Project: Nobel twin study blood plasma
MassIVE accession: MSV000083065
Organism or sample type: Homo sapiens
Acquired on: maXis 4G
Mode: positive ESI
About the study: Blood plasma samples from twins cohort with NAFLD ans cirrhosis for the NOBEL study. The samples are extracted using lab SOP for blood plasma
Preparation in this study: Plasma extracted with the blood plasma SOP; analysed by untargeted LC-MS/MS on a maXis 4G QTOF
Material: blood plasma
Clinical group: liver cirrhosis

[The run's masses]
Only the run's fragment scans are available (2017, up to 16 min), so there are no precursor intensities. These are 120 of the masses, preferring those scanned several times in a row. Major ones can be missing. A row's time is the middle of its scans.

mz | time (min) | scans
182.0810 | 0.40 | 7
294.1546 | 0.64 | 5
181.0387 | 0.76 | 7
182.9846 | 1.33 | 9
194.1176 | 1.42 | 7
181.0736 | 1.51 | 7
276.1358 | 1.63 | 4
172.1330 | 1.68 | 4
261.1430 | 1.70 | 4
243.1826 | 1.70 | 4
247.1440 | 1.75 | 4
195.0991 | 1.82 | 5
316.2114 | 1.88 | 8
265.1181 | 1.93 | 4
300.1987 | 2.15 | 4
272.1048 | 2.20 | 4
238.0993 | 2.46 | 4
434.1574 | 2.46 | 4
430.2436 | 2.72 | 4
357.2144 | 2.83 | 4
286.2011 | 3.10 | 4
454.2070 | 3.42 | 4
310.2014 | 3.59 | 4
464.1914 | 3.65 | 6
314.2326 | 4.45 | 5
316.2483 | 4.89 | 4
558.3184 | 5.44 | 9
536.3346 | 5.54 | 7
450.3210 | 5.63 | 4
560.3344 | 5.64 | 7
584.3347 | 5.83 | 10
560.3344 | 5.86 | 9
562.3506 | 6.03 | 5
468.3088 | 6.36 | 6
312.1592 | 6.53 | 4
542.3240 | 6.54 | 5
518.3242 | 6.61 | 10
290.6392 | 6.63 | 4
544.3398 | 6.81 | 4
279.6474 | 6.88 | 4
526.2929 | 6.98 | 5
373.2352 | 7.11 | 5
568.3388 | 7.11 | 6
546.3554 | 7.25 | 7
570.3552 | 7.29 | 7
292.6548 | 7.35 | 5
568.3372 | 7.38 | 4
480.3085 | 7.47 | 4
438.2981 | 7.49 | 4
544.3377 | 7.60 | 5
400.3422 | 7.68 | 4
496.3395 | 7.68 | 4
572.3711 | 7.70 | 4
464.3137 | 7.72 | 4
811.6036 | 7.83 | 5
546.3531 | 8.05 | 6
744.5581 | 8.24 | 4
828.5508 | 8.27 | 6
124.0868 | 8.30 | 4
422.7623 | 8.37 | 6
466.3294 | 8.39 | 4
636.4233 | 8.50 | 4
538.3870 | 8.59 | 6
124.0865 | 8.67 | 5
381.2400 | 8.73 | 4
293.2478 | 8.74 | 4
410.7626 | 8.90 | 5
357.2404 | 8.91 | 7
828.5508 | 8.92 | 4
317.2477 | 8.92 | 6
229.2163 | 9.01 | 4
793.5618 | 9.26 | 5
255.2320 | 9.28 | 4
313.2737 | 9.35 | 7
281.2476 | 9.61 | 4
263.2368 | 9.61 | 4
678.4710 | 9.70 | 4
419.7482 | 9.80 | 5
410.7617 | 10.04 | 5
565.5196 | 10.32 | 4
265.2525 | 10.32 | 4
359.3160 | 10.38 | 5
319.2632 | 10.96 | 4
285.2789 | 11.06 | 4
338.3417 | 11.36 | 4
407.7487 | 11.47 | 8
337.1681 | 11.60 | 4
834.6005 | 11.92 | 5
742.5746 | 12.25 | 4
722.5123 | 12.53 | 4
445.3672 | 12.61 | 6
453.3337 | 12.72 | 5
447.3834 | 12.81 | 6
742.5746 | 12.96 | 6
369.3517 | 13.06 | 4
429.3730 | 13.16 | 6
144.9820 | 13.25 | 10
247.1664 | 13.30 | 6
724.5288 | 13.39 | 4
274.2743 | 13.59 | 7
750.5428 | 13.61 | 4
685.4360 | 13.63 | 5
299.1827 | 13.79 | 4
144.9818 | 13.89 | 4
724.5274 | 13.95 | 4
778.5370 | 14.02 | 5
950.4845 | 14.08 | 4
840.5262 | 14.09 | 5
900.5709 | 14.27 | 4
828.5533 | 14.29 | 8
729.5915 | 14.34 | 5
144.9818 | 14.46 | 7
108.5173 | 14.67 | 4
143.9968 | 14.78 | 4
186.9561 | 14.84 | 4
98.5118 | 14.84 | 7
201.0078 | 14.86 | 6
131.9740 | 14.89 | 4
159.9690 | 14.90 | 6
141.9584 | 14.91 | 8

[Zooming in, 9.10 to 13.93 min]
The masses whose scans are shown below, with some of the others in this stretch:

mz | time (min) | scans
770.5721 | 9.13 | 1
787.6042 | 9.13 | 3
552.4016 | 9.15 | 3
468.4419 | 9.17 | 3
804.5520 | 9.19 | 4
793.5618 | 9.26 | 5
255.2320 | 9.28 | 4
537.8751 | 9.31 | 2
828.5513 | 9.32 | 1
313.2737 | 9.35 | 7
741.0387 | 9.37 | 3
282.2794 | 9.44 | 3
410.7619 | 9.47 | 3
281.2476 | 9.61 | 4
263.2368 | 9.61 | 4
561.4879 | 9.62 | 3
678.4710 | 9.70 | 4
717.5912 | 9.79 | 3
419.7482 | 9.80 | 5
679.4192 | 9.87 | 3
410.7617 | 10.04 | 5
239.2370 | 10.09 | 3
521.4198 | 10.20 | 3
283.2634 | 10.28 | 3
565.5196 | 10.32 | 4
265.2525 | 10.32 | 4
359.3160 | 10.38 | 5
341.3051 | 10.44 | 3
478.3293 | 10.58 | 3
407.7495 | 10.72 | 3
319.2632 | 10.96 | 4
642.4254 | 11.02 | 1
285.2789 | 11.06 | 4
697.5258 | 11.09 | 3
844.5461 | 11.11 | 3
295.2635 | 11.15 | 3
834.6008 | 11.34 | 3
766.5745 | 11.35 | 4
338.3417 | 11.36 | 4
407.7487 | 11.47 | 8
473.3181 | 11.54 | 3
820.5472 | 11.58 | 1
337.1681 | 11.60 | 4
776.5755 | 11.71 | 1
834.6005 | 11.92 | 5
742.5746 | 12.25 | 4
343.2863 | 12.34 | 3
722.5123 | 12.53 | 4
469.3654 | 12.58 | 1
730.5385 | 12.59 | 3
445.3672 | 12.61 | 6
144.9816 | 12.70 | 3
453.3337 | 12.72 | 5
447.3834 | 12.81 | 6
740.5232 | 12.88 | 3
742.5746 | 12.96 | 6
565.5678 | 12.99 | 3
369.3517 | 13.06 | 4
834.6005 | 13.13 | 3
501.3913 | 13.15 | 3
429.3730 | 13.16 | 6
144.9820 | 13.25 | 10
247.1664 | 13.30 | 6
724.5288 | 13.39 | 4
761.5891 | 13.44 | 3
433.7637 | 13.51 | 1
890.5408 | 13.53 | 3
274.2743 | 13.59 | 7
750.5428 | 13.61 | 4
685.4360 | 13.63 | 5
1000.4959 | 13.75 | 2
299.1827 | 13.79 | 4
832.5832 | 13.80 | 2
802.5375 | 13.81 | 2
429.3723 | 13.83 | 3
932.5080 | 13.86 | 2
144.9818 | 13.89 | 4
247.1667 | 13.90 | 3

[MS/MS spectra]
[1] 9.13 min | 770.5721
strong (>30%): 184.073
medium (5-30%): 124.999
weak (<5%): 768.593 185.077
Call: Likely formula C43H80NO8P ([M+H]+, ion C43H81NO8P+). Confidence 0.95.
Assigned peaks:
m/z 124.999 C2H6O4P+
m/z 184.073 C5H15NO4P+

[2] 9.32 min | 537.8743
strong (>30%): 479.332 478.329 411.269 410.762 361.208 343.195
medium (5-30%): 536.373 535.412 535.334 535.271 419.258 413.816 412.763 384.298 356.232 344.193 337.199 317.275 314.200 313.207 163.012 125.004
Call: No confident match or formula.

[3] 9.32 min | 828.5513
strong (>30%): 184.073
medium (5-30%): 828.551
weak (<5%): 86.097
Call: Likely formula C48H78NO8P ([M+H]+, ion C48H79NO8P+). Confidence 0.96.
Assigned peaks:
m/z 86.097 C5H12N+
m/z 184.073 C5H15NO4P+
m/z 828.551 C48H79NO8P+ precursor

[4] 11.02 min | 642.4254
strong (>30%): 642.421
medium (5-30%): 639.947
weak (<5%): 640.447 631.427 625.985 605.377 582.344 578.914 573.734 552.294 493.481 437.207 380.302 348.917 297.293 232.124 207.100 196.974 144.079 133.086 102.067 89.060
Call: By mass alone: 133.086 C6H13O3+, 89.060 C4H9O2+. Commonly read as 133.086 (polyethylene glycol unit), 89.060 (polyethylene glycol unit), though other structures fit.

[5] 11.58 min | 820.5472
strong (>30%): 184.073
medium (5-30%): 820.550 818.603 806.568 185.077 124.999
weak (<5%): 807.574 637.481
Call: Ion formula C44H80NNaO9P+; adduct and structure open. Another ion of the same compound would help confirm this. Confidence 0.92.
Assigned peaks:
m/z 637.481 C41H65O5+
m/z 820.550 C44H80NNaO9P+ precursor

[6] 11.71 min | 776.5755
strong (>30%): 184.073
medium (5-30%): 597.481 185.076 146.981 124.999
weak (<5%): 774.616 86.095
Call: Ion formula probably C42H83NO9P+. Confidence 0.62. Likely class: Glycerophospholipids.
Assigned peaks:
m/z 86.095 C5H12N+
m/z 124.999 C2H6O4P+
m/z 184.073 C5H15NO4P+

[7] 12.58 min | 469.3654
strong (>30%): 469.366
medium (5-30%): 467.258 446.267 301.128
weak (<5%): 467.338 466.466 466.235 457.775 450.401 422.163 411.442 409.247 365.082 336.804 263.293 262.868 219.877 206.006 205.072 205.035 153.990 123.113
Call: Ion formula probably C29H50NaO3+. Another ion of the same compound would help confirm this.

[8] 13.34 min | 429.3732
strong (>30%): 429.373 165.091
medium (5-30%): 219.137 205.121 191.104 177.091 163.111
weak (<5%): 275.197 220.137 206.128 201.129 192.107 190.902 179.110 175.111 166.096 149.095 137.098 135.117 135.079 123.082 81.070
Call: Ion formula probably C29H49O2+. Confidence 0.69. Likely class: Prenol lipids.
Assigned peaks:
m/z 81.070 C6H9+
m/z 135.079 C9H11O+
m/z 135.117 C10H15+
m/z 149.095 C10H13O+
m/z 163.111 C11H15O+
m/z 165.091 C10H13O2+
m/z 175.111 C12H15O+
m/z 177.091 C11H13O2+
m/z 205.121 C13H17O2+
m/z 219.137 C14H19O2+
m/z 429.373 C29H49O2+ precursor
Ranked candidates for C29H48O2 [M+H]+:
C=C(C)CCCC(C)CCCC(C)CCCC1(C)CCc2c(C)c(O)c(C)c(C)c2O1: 0.24
something else: 0.76

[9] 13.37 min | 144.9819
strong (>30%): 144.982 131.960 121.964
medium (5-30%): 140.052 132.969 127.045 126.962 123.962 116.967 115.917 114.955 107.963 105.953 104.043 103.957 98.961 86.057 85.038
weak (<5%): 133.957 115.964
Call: Likely inorganic or metal-containing ion. Confidence 0.80.

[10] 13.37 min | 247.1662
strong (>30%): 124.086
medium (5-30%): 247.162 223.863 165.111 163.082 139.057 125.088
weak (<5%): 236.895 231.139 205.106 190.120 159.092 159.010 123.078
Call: Ion formula probably C12H19N6+. This scan alone may not settle the call. Confidence 0.90.
Assigned peaks:
m/z 124.086 C6H10N3+

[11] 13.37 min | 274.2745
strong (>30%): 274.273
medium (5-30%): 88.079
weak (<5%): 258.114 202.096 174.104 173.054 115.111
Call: Ion formula C16H36NO2+; adduct and structure open. This scan alone may not settle the call.

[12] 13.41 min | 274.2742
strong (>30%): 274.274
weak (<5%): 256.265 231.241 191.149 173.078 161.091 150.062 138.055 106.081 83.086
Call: Ion formula C16H36NO2+; adduct and structure open.

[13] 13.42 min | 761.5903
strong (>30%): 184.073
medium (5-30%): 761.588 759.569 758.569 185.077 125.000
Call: Probably PC 34:1, C42H82NO8P, as [M+H]+. What was isolated is the M+1 isotope of that ion. Confidence 0.86.

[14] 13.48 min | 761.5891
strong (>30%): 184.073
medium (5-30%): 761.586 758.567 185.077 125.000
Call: Probably PC 34:1, C42H82NO8P, as [M+H]+. What was isolated is the M+1 isotope of that ion. Confidence 0.87.

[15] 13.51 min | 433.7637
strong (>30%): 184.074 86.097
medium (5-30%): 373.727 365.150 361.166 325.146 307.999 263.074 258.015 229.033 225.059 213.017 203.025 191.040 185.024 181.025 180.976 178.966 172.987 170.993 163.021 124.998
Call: By mass alone: 86.097 C5H12N+.

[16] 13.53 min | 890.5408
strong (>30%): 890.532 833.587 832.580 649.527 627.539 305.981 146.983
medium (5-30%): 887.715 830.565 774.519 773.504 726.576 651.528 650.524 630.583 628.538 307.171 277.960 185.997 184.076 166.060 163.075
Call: By mass alone: 166.060 C7H8N3O2+.

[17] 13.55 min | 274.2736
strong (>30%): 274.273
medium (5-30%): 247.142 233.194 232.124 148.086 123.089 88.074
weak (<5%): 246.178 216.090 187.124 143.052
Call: Ion formula C16H36NO2+; adduct and structure open. This scan alone may not settle the call.

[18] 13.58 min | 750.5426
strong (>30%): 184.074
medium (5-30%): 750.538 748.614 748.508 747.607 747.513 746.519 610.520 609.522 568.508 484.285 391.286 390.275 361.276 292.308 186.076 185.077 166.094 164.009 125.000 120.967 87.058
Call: Ion formula probably C43H77NO7P+. Confidence 0.80.
Assigned peaks:
m/z 125.000 C2H6O4P+
m/z 184.074 C5H15NO4P+
m/z 361.276 C26H35N+•
m/z 390.275 C20H41NO4P+
m/z 568.508 C38H66NO2+
m/z 609.522 C41H69O3+
m/z 750.538 C43H77NO7P+ precursor

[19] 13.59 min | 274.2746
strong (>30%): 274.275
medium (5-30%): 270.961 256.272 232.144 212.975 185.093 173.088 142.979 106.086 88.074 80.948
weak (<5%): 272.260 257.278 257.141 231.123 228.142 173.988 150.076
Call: Ion formula probably C16H36NO2+.

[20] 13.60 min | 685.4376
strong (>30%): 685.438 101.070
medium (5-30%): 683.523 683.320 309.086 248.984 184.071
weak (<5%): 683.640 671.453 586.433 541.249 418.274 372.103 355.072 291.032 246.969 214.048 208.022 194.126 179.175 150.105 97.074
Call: Ion formula probably C42H63NaO4P+. Another ion of the same compound would help confirm this.

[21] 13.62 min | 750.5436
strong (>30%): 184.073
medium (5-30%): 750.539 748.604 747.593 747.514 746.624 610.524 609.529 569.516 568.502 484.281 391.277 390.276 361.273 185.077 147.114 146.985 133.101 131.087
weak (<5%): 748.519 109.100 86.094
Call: Ion formula probably C43H77NO7P+. Confidence 0.83. Likely class: Glycerophospholipids.
Assigned peaks:
m/z 133.101 C10H13+
m/z 184.073 C5H15NO4P+
m/z 361.273 C23H37O3+
m/z 390.276 C20H41NO4P+
m/z 484.281 C25H43NO6P+
m/z 750.539 C43H77NO7P+ precursor

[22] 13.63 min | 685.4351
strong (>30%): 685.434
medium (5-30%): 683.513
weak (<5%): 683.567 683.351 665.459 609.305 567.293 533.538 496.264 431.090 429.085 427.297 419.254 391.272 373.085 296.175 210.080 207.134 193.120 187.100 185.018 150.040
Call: Ion formula C42H63NaO4P+; adduct and structure open. Another ion of the same compound would help confirm this.

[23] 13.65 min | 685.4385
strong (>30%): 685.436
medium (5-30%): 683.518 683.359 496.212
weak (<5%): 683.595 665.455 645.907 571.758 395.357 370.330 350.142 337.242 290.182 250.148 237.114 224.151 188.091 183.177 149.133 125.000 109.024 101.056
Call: Ion formula probably C42H63NaO4P+. Another ion of the same compound would help confirm this.

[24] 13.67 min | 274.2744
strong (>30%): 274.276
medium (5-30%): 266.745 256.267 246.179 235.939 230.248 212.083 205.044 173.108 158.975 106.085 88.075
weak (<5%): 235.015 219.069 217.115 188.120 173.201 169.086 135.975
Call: By mass alone: 88.075 C4H10NO+.

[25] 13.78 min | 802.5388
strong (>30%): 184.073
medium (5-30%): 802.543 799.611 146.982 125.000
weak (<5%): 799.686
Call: Ion formula probably C44H78NNaO8P+. Confidence 0.74.
Assigned peaks:
m/z 146.982 C2H5NaO4P+

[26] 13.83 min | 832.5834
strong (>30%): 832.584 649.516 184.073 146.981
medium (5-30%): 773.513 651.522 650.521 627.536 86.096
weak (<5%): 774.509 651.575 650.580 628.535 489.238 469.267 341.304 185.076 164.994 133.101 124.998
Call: Ion formula probably C46H84NNaO8P+. Confidence 0.61. Likely class: Glycerophospholipids.
Assigned peaks:
m/z 86.096 C5H12N+
m/z 133.101 C10H13+
m/z 146.981 C2H5NaO4P+
m/z 341.304 C21H41O3+
m/z 469.267 C23H43NaO6P+
m/z 627.536 C44H69NO+•
m/z 650.521 C37H74NNaO4P+
m/z 832.584 C46H84NNaO8P+ precursor

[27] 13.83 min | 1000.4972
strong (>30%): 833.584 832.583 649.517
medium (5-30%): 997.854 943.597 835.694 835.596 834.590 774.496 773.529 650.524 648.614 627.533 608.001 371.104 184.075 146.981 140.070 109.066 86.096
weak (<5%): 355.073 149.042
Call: By mass alone: 140.070 C7H10NO2+, 86.096 C5H12N+.

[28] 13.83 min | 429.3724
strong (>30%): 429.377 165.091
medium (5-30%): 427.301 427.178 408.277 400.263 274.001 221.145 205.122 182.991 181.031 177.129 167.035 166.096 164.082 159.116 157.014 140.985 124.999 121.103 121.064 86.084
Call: By mass alone: 159.116 C12H15+.

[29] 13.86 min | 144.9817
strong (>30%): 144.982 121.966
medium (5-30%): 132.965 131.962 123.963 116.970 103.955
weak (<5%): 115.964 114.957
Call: Likely inorganic or metal-containing ion. Confidence 0.80.

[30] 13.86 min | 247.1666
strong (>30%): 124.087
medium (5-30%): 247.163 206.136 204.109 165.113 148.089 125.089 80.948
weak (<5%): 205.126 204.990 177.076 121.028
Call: Ion formula probably C12H19N6+. This scan alone may not settle the call. Confidence 0.86.
Assigned peaks:
m/z 124.087 C6H10N3+
m/z 165.113 C8H13N4+ (C4H6N2 lost)
m/z 247.163 C12H19N6+ precursor

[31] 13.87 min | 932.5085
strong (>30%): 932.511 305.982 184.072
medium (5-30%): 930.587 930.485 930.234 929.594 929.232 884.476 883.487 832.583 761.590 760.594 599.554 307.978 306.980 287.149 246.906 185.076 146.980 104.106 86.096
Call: By mass alone: 104.106 C5H14NO+, 86.096 C5H12N+.

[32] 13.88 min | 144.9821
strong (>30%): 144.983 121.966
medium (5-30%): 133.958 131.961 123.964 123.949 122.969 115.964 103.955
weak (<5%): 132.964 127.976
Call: Likely inorganic or metal-containing ion. Confidence 0.80.

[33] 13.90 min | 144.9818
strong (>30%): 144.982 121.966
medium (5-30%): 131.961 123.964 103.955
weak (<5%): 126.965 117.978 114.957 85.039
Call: Likely inorganic or metal-containing ion. Confidence 0.80.

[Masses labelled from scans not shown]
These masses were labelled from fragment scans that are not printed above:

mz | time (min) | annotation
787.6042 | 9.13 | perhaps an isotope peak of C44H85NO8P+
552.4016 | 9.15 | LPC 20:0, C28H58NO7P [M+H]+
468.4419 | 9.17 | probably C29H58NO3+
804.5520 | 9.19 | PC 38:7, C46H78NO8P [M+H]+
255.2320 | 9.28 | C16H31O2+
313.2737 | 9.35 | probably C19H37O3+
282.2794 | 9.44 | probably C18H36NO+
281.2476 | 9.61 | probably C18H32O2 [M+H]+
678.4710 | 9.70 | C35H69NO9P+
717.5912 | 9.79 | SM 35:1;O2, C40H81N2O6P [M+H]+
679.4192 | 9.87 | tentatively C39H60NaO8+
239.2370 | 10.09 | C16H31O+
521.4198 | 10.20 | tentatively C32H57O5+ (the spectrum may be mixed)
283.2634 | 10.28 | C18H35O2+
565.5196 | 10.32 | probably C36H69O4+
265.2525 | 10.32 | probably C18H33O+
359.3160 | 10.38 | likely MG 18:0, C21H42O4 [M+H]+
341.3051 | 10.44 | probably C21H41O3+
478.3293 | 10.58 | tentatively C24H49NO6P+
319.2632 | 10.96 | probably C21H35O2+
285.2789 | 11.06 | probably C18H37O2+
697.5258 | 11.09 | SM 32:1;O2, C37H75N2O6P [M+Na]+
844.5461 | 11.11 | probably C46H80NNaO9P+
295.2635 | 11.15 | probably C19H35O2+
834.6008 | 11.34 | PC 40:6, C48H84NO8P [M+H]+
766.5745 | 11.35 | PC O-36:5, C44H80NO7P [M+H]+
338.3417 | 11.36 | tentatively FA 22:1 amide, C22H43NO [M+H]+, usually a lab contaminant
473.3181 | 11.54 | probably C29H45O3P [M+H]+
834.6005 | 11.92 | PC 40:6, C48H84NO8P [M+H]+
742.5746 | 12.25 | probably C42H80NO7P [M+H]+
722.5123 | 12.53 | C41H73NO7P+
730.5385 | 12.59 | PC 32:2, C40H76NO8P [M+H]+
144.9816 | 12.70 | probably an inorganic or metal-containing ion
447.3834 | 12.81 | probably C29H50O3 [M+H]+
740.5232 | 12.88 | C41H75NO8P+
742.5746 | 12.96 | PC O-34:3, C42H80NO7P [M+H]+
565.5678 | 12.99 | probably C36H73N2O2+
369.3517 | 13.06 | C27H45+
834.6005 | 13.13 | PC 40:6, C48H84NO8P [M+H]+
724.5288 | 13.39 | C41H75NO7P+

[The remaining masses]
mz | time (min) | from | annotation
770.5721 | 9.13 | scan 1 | probably C43H80NO8P [M+H]+
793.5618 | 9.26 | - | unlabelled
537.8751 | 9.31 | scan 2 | unlabelled
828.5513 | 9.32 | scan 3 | probably C48H78NO8P [M+H]+
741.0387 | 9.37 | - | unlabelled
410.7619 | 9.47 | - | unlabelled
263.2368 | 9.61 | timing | probably [M+H-H2O]+ of the molecule that gives 281.2476 (C18H32O2)
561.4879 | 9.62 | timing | probably [2M+H]+ of the molecule that gives 281.2476 (C18H32O2)
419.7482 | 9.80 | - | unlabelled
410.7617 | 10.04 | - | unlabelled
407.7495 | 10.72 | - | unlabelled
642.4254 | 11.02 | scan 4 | unlabelled
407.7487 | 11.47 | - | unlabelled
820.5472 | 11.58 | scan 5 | probably C44H80NNaO9P+
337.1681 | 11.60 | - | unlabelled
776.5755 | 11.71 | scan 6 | tentatively C42H83NO9P+
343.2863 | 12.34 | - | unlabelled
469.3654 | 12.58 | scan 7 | tentatively C29H50NaO3+
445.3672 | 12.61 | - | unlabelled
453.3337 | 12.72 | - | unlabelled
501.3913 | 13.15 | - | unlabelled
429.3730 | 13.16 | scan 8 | tentatively C29H49O2+
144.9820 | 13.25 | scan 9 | probably an inorganic or metal-containing ion
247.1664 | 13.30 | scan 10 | tentatively C12H19N6+
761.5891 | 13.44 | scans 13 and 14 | perhaps an isotope peak of C42H83NO8P+
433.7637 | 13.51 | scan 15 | unlabelled
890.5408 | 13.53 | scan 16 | unlabelled
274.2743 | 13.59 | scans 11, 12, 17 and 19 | probably C16H36NO2+
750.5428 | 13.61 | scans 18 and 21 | tentatively C43H77NO7P+
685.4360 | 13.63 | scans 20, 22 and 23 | tentatively C42H63NaO4P+
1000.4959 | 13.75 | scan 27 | unlabelled
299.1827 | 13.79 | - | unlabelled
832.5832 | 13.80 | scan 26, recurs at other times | tentatively C46H84NNaO8P+ (perhaps background, or a peak's tail)
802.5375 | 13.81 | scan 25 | tentatively C44H78NNaO8P+
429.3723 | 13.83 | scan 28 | unlabelled
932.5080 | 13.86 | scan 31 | unlabelled
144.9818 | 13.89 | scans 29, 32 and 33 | probably an inorganic or metal-containing ion
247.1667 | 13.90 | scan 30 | tentatively C12H19N6+

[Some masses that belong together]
- At 9.61 min, 3 masses probably come from one molecule, C18H32O2: 281.2476 [M+H]+, 263.2368 [M+H-H2O]+ and 561.4879 [2M+H]+.